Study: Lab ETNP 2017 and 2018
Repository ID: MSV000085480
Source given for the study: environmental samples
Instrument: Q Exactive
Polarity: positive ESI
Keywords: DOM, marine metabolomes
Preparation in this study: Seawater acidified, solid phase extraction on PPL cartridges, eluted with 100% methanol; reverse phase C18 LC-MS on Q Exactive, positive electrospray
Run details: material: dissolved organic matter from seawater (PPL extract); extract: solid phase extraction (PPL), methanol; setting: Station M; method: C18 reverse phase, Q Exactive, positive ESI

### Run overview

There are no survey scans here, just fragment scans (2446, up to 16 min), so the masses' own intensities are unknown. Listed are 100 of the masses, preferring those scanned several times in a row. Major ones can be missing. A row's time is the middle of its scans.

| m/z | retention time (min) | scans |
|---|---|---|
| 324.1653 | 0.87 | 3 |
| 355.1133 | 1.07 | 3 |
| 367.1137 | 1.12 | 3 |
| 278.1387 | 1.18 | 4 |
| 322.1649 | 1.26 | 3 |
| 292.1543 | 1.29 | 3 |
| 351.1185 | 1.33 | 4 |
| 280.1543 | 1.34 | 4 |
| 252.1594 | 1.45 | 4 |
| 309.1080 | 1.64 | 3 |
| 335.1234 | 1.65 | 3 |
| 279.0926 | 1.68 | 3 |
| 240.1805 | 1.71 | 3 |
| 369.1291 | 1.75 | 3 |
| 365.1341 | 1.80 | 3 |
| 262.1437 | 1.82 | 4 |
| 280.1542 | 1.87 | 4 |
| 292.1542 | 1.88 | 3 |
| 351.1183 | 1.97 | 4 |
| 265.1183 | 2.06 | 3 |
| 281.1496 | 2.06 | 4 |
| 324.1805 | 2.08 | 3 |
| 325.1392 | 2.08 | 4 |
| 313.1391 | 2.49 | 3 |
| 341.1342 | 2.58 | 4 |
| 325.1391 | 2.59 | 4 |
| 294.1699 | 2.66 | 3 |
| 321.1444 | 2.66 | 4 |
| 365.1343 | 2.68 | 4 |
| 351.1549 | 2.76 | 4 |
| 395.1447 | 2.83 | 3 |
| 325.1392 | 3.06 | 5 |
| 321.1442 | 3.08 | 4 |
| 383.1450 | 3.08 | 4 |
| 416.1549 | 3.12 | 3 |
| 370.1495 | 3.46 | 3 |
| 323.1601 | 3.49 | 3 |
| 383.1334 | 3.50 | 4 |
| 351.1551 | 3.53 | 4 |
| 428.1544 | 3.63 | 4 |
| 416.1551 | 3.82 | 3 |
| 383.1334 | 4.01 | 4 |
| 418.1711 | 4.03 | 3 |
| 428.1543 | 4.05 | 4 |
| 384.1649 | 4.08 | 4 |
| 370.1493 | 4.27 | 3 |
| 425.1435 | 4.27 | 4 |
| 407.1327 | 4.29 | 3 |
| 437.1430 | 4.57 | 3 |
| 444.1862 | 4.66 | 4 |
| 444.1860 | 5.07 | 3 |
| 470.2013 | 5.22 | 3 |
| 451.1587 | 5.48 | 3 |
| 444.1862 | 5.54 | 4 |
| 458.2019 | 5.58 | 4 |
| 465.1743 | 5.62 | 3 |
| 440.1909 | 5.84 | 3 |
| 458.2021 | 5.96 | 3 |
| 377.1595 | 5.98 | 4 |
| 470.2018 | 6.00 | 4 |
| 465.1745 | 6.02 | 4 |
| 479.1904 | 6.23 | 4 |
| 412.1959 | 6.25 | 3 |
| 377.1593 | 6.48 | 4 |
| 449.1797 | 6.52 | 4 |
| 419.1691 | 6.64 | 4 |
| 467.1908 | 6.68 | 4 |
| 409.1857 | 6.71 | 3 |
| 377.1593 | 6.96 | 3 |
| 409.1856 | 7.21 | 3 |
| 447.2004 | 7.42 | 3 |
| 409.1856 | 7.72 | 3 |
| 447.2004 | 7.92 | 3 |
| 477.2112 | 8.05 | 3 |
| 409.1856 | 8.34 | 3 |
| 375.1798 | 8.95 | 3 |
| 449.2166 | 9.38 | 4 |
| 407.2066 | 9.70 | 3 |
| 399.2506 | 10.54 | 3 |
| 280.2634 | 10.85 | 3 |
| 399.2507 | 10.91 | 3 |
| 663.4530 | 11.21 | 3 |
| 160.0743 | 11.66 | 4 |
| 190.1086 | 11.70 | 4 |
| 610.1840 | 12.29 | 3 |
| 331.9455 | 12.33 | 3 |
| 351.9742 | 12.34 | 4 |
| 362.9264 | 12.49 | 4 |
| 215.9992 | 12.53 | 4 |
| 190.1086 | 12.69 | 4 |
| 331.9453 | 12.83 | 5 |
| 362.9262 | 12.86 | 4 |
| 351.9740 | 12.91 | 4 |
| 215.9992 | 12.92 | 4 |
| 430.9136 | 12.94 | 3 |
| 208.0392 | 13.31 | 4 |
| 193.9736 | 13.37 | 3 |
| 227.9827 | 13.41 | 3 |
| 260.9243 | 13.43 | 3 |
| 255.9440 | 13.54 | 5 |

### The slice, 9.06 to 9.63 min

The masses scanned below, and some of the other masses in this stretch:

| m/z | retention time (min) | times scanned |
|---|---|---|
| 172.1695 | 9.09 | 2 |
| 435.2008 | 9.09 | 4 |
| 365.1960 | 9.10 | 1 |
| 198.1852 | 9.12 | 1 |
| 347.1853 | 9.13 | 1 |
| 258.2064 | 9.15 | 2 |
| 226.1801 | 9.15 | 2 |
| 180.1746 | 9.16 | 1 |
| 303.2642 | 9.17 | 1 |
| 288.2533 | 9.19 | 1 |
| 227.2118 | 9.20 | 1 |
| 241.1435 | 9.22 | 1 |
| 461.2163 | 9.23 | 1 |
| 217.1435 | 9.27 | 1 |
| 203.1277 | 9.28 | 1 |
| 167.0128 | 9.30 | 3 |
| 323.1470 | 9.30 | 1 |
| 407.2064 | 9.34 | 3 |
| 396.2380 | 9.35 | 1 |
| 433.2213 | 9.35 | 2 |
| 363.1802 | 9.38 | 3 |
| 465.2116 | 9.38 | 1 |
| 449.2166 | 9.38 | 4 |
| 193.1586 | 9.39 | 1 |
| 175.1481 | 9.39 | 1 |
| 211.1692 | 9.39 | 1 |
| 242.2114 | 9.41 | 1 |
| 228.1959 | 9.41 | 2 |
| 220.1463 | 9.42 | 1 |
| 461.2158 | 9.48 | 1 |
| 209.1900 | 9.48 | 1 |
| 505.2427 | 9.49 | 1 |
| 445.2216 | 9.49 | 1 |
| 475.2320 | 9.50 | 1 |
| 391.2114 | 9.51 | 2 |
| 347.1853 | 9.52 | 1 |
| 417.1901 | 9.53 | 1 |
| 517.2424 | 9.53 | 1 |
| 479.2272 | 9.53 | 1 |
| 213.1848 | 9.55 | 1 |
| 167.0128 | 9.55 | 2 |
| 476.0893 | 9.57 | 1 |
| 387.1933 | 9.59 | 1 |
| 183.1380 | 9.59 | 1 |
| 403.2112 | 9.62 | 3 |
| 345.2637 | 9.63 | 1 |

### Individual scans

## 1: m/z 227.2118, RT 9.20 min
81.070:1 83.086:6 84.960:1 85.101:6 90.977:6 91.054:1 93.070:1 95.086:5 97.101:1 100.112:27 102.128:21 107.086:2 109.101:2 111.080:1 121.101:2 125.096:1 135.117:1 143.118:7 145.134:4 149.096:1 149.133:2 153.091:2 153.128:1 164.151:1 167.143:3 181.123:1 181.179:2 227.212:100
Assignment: Ion C13H27N2O+, likely [M+H]+ of C13H26N2O; structure open. (p = 0.95).
Assigned peaks: 83.086: C6H11+; 85.101: C6H13+; 93.070: C7H9+; 95.086: C7H11+; 100.112: C6H14N+; 102.128: C6H16N+; 107.086: C8H11+; 109.101: C8H13+; 111.080: C7H11O+; 121.101: C9H13+; 143.118: C7H15N2O+ (loss of C6H12); 145.134: C7H17N2O+ (loss of C6H10); 149.133: C11H17+; 153.128: C10H17O+ (loss of C3H10N2); 167.143: C11H19O+ (loss of C2H8N2); 227.212: C13H27N2O+ precursor

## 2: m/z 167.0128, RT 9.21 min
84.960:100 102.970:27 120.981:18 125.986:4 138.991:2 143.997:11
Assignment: Reads as inorganic or metal-containing ion. (p = 0.80)

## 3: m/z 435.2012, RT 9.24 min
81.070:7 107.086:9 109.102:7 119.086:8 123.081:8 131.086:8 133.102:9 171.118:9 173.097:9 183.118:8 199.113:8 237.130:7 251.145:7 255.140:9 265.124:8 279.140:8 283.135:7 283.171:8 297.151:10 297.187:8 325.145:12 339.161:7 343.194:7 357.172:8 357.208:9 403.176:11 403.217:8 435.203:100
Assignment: Ion formula C23H31O8+; adduct and structure open. This scan alone may not settle the call.

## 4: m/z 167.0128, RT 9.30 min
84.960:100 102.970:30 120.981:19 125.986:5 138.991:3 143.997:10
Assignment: Reads as inorganic or metal-containing ion. (p = 0.80)

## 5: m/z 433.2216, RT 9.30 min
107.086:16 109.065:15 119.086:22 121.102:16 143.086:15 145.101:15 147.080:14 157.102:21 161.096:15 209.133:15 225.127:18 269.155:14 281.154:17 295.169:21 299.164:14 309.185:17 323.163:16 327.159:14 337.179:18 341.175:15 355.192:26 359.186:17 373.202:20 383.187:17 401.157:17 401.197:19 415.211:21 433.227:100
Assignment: Ion formula C24H33O7+; adduct and structure open. (p = 0.99).
Assigned peaks: 107.086: C8H11+; 109.065: C7H9O+; 119.086: C9H11+; 121.102: C9H13+; 143.086: C11H11+; 145.101: C11H13+; 147.080: C10H11O+; 157.102: C12H13+; 161.096: C11H13O+; 209.133: C16H17+; 225.127: C16H17O+; 269.155: C18H21O2+; 281.154: C19H21O2+; 295.169: C20H23O2+; 299.164: C19H23O3+; 309.185: C21H25O2+; 327.159: C20H23O4+; 337.179: C22H25O3+; 341.175: C21H25O4+ (loss of C3H8O3); 401.197: C23H29O6+ (loss of CH4O); 415.211: C24H31O6+ (loss of H2O); 433.227: C24H33O7+ precursor

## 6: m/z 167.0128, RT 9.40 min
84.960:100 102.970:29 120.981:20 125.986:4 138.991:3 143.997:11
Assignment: Reads as inorganic or metal-containing ion. (p = 0.80)

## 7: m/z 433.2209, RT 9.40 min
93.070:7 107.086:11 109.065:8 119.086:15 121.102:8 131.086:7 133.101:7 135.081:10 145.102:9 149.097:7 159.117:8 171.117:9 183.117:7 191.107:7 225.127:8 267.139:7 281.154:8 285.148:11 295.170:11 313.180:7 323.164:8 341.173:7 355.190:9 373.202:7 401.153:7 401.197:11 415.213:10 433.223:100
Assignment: Ion formula C24H33O7+; adduct and structure open. This scan alone may not settle the call. (p = 0.95).
Assigned peaks: 93.070: C7H9+; 107.086: C8H11+; 109.065: C7H9O+; 119.086: C9H11+; 121.102: C9H13+; 131.086: C10H11+; 133.101: C10H13+; 135.081: C9H11O+; 145.102: C11H13+; 149.097: C10H13O+; 159.117: C12H15+; 171.117: C13H15+; 183.117: C14H15+; 191.107: C12H15O2+; 225.127: C16H17O+; 267.139: C18H19O2+; 281.154: C19H21O2+; 285.148: C18H21O3+; 295.170: C20H23O2+; 313.180: C20H25O3+; 323.164: C21H23O3+; 355.190: C22H27O4+ (loss of C2H6O3); 373.202: C22H29O5+ (loss of C2H4O2); 433.223: C24H33O7+ precursor

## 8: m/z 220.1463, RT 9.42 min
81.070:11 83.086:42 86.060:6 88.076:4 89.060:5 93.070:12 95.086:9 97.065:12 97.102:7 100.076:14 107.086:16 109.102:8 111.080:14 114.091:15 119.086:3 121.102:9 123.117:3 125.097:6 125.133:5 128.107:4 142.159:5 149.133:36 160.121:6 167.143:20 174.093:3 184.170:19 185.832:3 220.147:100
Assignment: Tentatively 11-chloroundecanamide, NC(=O)CCCCCCCCCCCl or a related isomer (C11H22ClNO, [M+H]+). (p = 0.56).
Assigned peaks: 81.070: C6H9+; 83.086: C6H11+; 86.060: C4H8NO+; 88.076: C4H10NO+; 93.070: C7H9+; 95.086: C7H11+; 97.065: C6H9O+; 97.102: C7H13+; 100.076: C5H10NO+; 107.086: C8H11+; 109.102: C8H13+; 111.080: C7H11O+; 114.091: C6H12NO+; 123.117: C9H15+; 125.133: C9H17+ (loss of C2H6ClNO); 128.107: C7H14NO+ (loss of C4H9Cl); 142.159: C9H20N+ (loss of C2H3ClO); 184.170: C11H22NO+ (loss of HCl); 220.147: C11H23ClNO+ precursor

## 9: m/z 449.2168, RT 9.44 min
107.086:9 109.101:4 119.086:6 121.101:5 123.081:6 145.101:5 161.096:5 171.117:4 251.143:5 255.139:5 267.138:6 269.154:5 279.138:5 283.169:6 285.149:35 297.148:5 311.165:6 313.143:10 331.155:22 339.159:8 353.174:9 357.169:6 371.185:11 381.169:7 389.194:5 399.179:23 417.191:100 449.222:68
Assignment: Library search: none. Ranked ion formulas (unconfirmed): C24H33O8+ 0.81. If right, neutral C24H32O8, [M+H]+. If C24H33O8+: assigned product ions: 417.191 C23H29O7+, 399.179 C23H27O6+, 381.169 C23H25O5+, 371.185 C22H27O5+, 357.169 C21H25O5+, 339.159 C21H23O4+, 331.155 C19H23O5+, 313.143 C19H21O4+, 311.165 C20H23O3+, 297.148 C19H21O3+, 285.149 C18H21O3+, 283.169 C19H23O2+, 269.154 C18H21O2+, 267.138 C18H19O2+, 255.139 C17H19O2+, 251.143 C18H19O+, 171.117 C13H15+, 161.096 C11H13O+, 145.101 C11H13+, 123.081 C8H11O+, 121.101 C9H13+, 119.086 C9H11+, 109.101 C8H13+, 107.086 C8H11+. Losses from the precursor: CH4O to 417.191.

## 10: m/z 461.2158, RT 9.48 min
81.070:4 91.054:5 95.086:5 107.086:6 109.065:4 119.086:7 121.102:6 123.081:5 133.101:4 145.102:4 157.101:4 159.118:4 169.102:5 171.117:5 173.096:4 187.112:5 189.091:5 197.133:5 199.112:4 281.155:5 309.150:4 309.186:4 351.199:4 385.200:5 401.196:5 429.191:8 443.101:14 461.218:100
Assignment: Ion formula probably C25H33O8+. This scan alone may not settle the call. (p = 0.83).
Assigned peaks: 81.070: C6H9+; 91.054: C7H7+; 95.086: C7H11+; 107.086: C8H11+; 109.065: C7H9O+; 119.086: C9H11+; 121.102: C9H13+; 123.081: C8H11O+; 133.101: C10H13+; 145.102: C11H13+; 157.101: C12H13+; 159.118: C12H15+; 169.102: C13H13+; 171.117: C13H15+; 173.096: C12H13O+; 187.112: C13H15O+; 189.091: C12H13O2+; 197.133: C15H17+; 199.112: C14H15O+; 281.155: C19H21O2+; 385.200: C23H29O5+ (loss of C2H4O3); 401.196: C23H29O6+ (loss of C2H4O2); 429.191: C24H29O7+ (loss of CH4O); 461.218: C25H33O8+ precursor

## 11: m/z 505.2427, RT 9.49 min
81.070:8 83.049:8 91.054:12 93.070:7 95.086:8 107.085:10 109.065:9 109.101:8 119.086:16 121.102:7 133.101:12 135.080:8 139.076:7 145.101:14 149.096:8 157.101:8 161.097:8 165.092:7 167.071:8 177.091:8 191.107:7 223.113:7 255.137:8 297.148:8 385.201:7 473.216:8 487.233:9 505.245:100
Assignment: Ion formula C27H37O9+; adduct and structure open. (p = 0.99).
Assigned peaks: 81.070: C6H9+; 83.049: C5H7O+; 91.054: C7H7+; 93.070: C7H9+; 95.086: C7H11+; 107.085: C8H11+; 109.065: C7H9O+; 109.101: C8H13+; 119.086: C9H11+; 121.102: C9H13+; 133.101: C10H13+; 135.080: C9H11O+; 139.076: C8H11O2+; 145.101: C11H13+; 149.096: C10H13O+; 157.101: C12H13+; 165.092: C10H13O2+; 167.071: C9H11O3+; 177.091: C11H13O2+; 191.107: C12H15O2+; 223.113: C16H15O+; 255.137: C17H19O2+; 297.148: C19H21O3+; 385.201: C23H29O5+; 473.216: C26H33O8+ (loss of CH4O); 487.233: C27H35O8+ (loss of H2O); 505.245: C27H37O9+ precursor
Possible structures for C27H36O9 [M+H]+ (probability): Asperterpene L, C=C1CC2C3(C)CCC(=O)C(C)(C)C3=C(O)C(=O)C2(C)C(C(=O)OC)C1(C)C(=O)C(C)(O)C(=O)OC: 0.19; something else: 0.81

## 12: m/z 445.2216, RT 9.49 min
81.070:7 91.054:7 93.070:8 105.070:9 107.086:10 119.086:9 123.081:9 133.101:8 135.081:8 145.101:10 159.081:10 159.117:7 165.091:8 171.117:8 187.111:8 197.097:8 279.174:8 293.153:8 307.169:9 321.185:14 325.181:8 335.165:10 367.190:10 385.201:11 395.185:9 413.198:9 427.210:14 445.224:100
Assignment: Ion formula C25H33O7+; adduct and structure open. (p = 0.99).
Assigned peaks: 81.070: C6H9+; 91.054: C7H7+; 93.070: C7H9+; 105.070: C8H9+; 107.086: C8H11+; 119.086: C9H11+; 123.081: C8H11O+; 133.101: C10H13+; 135.081: C9H11O+; 145.101: C11H13+; 159.081: C11H11O+; 159.117: C12H15+; 165.091: C10H13O2+; 171.117: C13H15+; 187.111: C13H15O+; 279.174: C20H23O+; 307.169: C21H23O2+; 321.185: C22H25O2+; 325.181: C21H25O3+; 335.165: C22H23O3+; 367.190: C23H27O4+ (loss of C2H6O3); 385.201: C23H29O5+ (loss of C2H4O2); 395.185: C24H27O5+; 445.224: C25H33O7+ precursor
Possible structures for C25H32O7 [M+H]+ (probability): C=C1C(C2(C)C=CC(=O)C(C)(C)C2CC(=O)OC)CCC2(C)C(C(C)=O)OC(=O)C3OC132: 0.19; Brasilianoid K, C=C1C2(C)CC3C4(C)C=CC(=O)OC(C)(C)C4CCC3(C)C13C(=O)OC(C)C3(O)C(=O)O2: 0.03; something else: 0.78

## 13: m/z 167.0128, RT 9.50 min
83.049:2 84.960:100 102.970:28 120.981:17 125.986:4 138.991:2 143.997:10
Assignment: Reads as inorganic or metal-containing ion. (p = 0.80)

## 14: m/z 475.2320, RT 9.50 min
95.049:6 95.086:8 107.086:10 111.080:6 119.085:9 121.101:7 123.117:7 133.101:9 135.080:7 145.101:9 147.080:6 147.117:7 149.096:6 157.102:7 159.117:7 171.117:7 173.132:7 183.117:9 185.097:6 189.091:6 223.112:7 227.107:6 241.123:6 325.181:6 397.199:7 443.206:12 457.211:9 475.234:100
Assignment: Ion formula probably C26H35O8+. (p = 0.90).
Assigned peaks: 95.049: C6H7O+; 95.086: C7H11+; 107.086: C8H11+; 111.080: C7H11O+; 119.085: C9H11+; 121.101: C9H13+; 123.117: C9H15+; 133.101: C10H13+; 135.080: C9H11O+; 145.101: C11H13+; 147.080: C10H11O+; 147.117: C11H15+; 149.096: C10H13O+; 157.102: C12H13+; 159.117: C12H15+; 171.117: C13H15+; 173.132: C13H17+; 183.117: C14H15+; 189.091: C12H13O2+; 223.112: C16H15O+; 227.107: C15H15O2+; 241.123: C16H17O2+; 325.181: C21H25O3+; 443.206: C25H31O7+ (loss of CH4O); 475.234: C26H35O8+ precursor

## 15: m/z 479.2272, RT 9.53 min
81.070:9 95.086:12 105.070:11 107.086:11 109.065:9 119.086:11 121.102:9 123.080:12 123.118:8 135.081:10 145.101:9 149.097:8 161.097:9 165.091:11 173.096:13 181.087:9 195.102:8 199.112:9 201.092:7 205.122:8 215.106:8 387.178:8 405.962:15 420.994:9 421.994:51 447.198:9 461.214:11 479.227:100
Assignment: Ion formula probably C25H35O9+. (p = 0.81).
Assigned peaks: 81.070: C6H9+; 95.086: C7H11+; 105.070: C8H9+; 107.086: C8H11+; 109.065: C7H9O+; 119.086: C9H11+; 121.102: C9H13+; 123.080: C8H11O+; 123.118: C9H15+; 135.081: C9H11O+; 145.101: C11H13+; 149.097: C10H13O+; 161.097: C11H13O+; 165.091: C10H13O2+; 173.096: C12H13O+; 181.087: C10H13O3+; 195.102: C11H15O3+; 199.112: C14H15O+; 205.122: C13H17O2+; 215.106: C14H15O2+; 479.227: C25H35O9+ precursor

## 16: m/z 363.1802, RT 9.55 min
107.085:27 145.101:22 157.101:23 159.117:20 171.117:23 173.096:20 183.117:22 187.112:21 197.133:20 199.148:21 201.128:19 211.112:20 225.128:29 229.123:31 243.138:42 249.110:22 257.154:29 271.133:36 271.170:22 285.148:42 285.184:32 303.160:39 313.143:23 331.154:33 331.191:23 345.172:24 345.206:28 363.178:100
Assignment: Ion C20H27O6+, likely [M+H]+ of C20H26O6; structure open. (p = 0.86).
Assigned peaks: 107.085: C8H11+; 145.101: C11H13+; 157.101: C12H13+; 159.117: C12H15+; 171.117: C13H15+; 173.096: C12H13O+; 183.117: C14H15+; 187.112: C13H15O+; 197.133: C15H17+; 199.148: C15H19+; 201.128: C14H17O+; 211.112: C15H15O+; 225.128: C16H17O+; 229.123: C15H17O2+; 243.138: C16H19O2+; 257.154: C17H21O2+; 271.133: C17H19O3+ (loss of C3H8O3); 271.170: C18H23O2+ (loss of C2H4O4); 285.148: C18H21O3+ (loss of C2H6O3); 285.184: C19H25O2+ (loss of CH2O4); 313.143: C19H21O4+; 331.154: C19H23O5+ (loss of CH4O); 363.178: C20H27O6+ precursor

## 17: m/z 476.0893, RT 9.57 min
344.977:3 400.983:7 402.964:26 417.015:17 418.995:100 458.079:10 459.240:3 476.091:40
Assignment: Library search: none. Formula: undetermined. Losses from the precursor: H2O to 458.079, C3H9N to 417.015.

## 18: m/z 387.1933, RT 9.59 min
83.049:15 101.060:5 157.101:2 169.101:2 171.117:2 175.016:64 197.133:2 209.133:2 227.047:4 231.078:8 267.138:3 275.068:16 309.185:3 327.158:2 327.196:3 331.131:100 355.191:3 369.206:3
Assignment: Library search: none. Ranked ion formulas (unconfirmed): C19H32O6P+ 0.18. Losses from the precursor: C4H8 to 331.131. By mass alone: 101.060 C5H9O2+, 83.049 C5H7O+.

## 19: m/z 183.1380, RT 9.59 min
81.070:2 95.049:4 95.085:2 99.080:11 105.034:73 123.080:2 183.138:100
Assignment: Ion formula probably C11H19O2+.

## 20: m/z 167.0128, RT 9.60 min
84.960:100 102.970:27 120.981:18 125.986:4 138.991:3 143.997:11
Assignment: Reads as inorganic or metal-containing ion. (p = 0.80)

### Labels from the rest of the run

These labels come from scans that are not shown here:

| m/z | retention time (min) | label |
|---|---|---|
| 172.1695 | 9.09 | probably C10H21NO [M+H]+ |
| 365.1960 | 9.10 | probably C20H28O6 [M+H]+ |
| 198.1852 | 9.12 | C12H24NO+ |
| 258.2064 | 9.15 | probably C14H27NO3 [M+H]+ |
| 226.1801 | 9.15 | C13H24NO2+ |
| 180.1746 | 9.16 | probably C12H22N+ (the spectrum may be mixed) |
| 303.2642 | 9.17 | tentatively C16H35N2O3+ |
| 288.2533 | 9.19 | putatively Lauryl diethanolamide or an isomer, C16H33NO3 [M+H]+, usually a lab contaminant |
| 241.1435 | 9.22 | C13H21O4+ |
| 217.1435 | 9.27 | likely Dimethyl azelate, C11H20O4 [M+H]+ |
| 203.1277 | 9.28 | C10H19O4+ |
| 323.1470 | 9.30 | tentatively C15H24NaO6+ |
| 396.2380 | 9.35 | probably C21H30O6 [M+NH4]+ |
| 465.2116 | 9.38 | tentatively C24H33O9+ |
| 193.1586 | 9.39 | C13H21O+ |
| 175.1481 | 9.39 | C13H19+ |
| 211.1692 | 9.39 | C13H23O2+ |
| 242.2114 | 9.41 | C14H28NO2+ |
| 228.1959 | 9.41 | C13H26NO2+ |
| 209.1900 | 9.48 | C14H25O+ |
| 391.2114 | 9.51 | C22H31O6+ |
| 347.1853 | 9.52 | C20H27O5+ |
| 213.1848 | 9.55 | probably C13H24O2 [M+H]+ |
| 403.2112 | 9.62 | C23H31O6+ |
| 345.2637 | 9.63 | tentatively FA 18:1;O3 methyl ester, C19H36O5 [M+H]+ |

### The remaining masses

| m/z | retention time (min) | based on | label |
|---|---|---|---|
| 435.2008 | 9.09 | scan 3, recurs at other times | probably C23H31O8+ (perhaps background, or a peak's tail) |
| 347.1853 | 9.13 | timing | probably [M+H-H2O]+ of the molecule that gives 365.1960 (C20H28O6) |
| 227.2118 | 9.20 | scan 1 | probably C13H26N2O [M+H]+ |
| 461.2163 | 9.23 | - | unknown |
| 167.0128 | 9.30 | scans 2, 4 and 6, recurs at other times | probably an inorganic or metal-containing ion (perhaps background, or a peak's tail) |
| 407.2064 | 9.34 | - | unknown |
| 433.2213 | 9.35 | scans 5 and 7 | C24H33O7+ |
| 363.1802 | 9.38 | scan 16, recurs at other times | probably C20H26O6 [M+H]+ (perhaps background, or a peak's tail) |
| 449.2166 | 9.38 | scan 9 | unknown |
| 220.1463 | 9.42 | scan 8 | tentatively 11-chloroundecanamide or an isomer, C11H22ClNO [M+H]+, usually a lab contaminant |
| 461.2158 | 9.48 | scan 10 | tentatively C25H33O8+ |
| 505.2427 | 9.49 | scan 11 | C27H37O9+ |
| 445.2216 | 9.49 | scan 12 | C25H33O7+ |
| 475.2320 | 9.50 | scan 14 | tentatively C26H35O8+ |
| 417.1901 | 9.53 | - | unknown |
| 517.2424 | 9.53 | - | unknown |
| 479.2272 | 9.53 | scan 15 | tentatively C25H35O9+ |
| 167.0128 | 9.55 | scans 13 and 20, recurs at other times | probably an inorganic or metal-containing ion (perhaps background, or a peak's tail) |
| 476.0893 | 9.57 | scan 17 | unknown |
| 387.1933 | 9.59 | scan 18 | unknown |
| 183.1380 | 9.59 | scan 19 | tentatively C11H19O2+ |

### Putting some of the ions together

- At 9.10 min, 2 masses probably come from one molecule, C20H28O6: 365.1960 [M+H]+ and 347.1853 [M+H-H2O]+.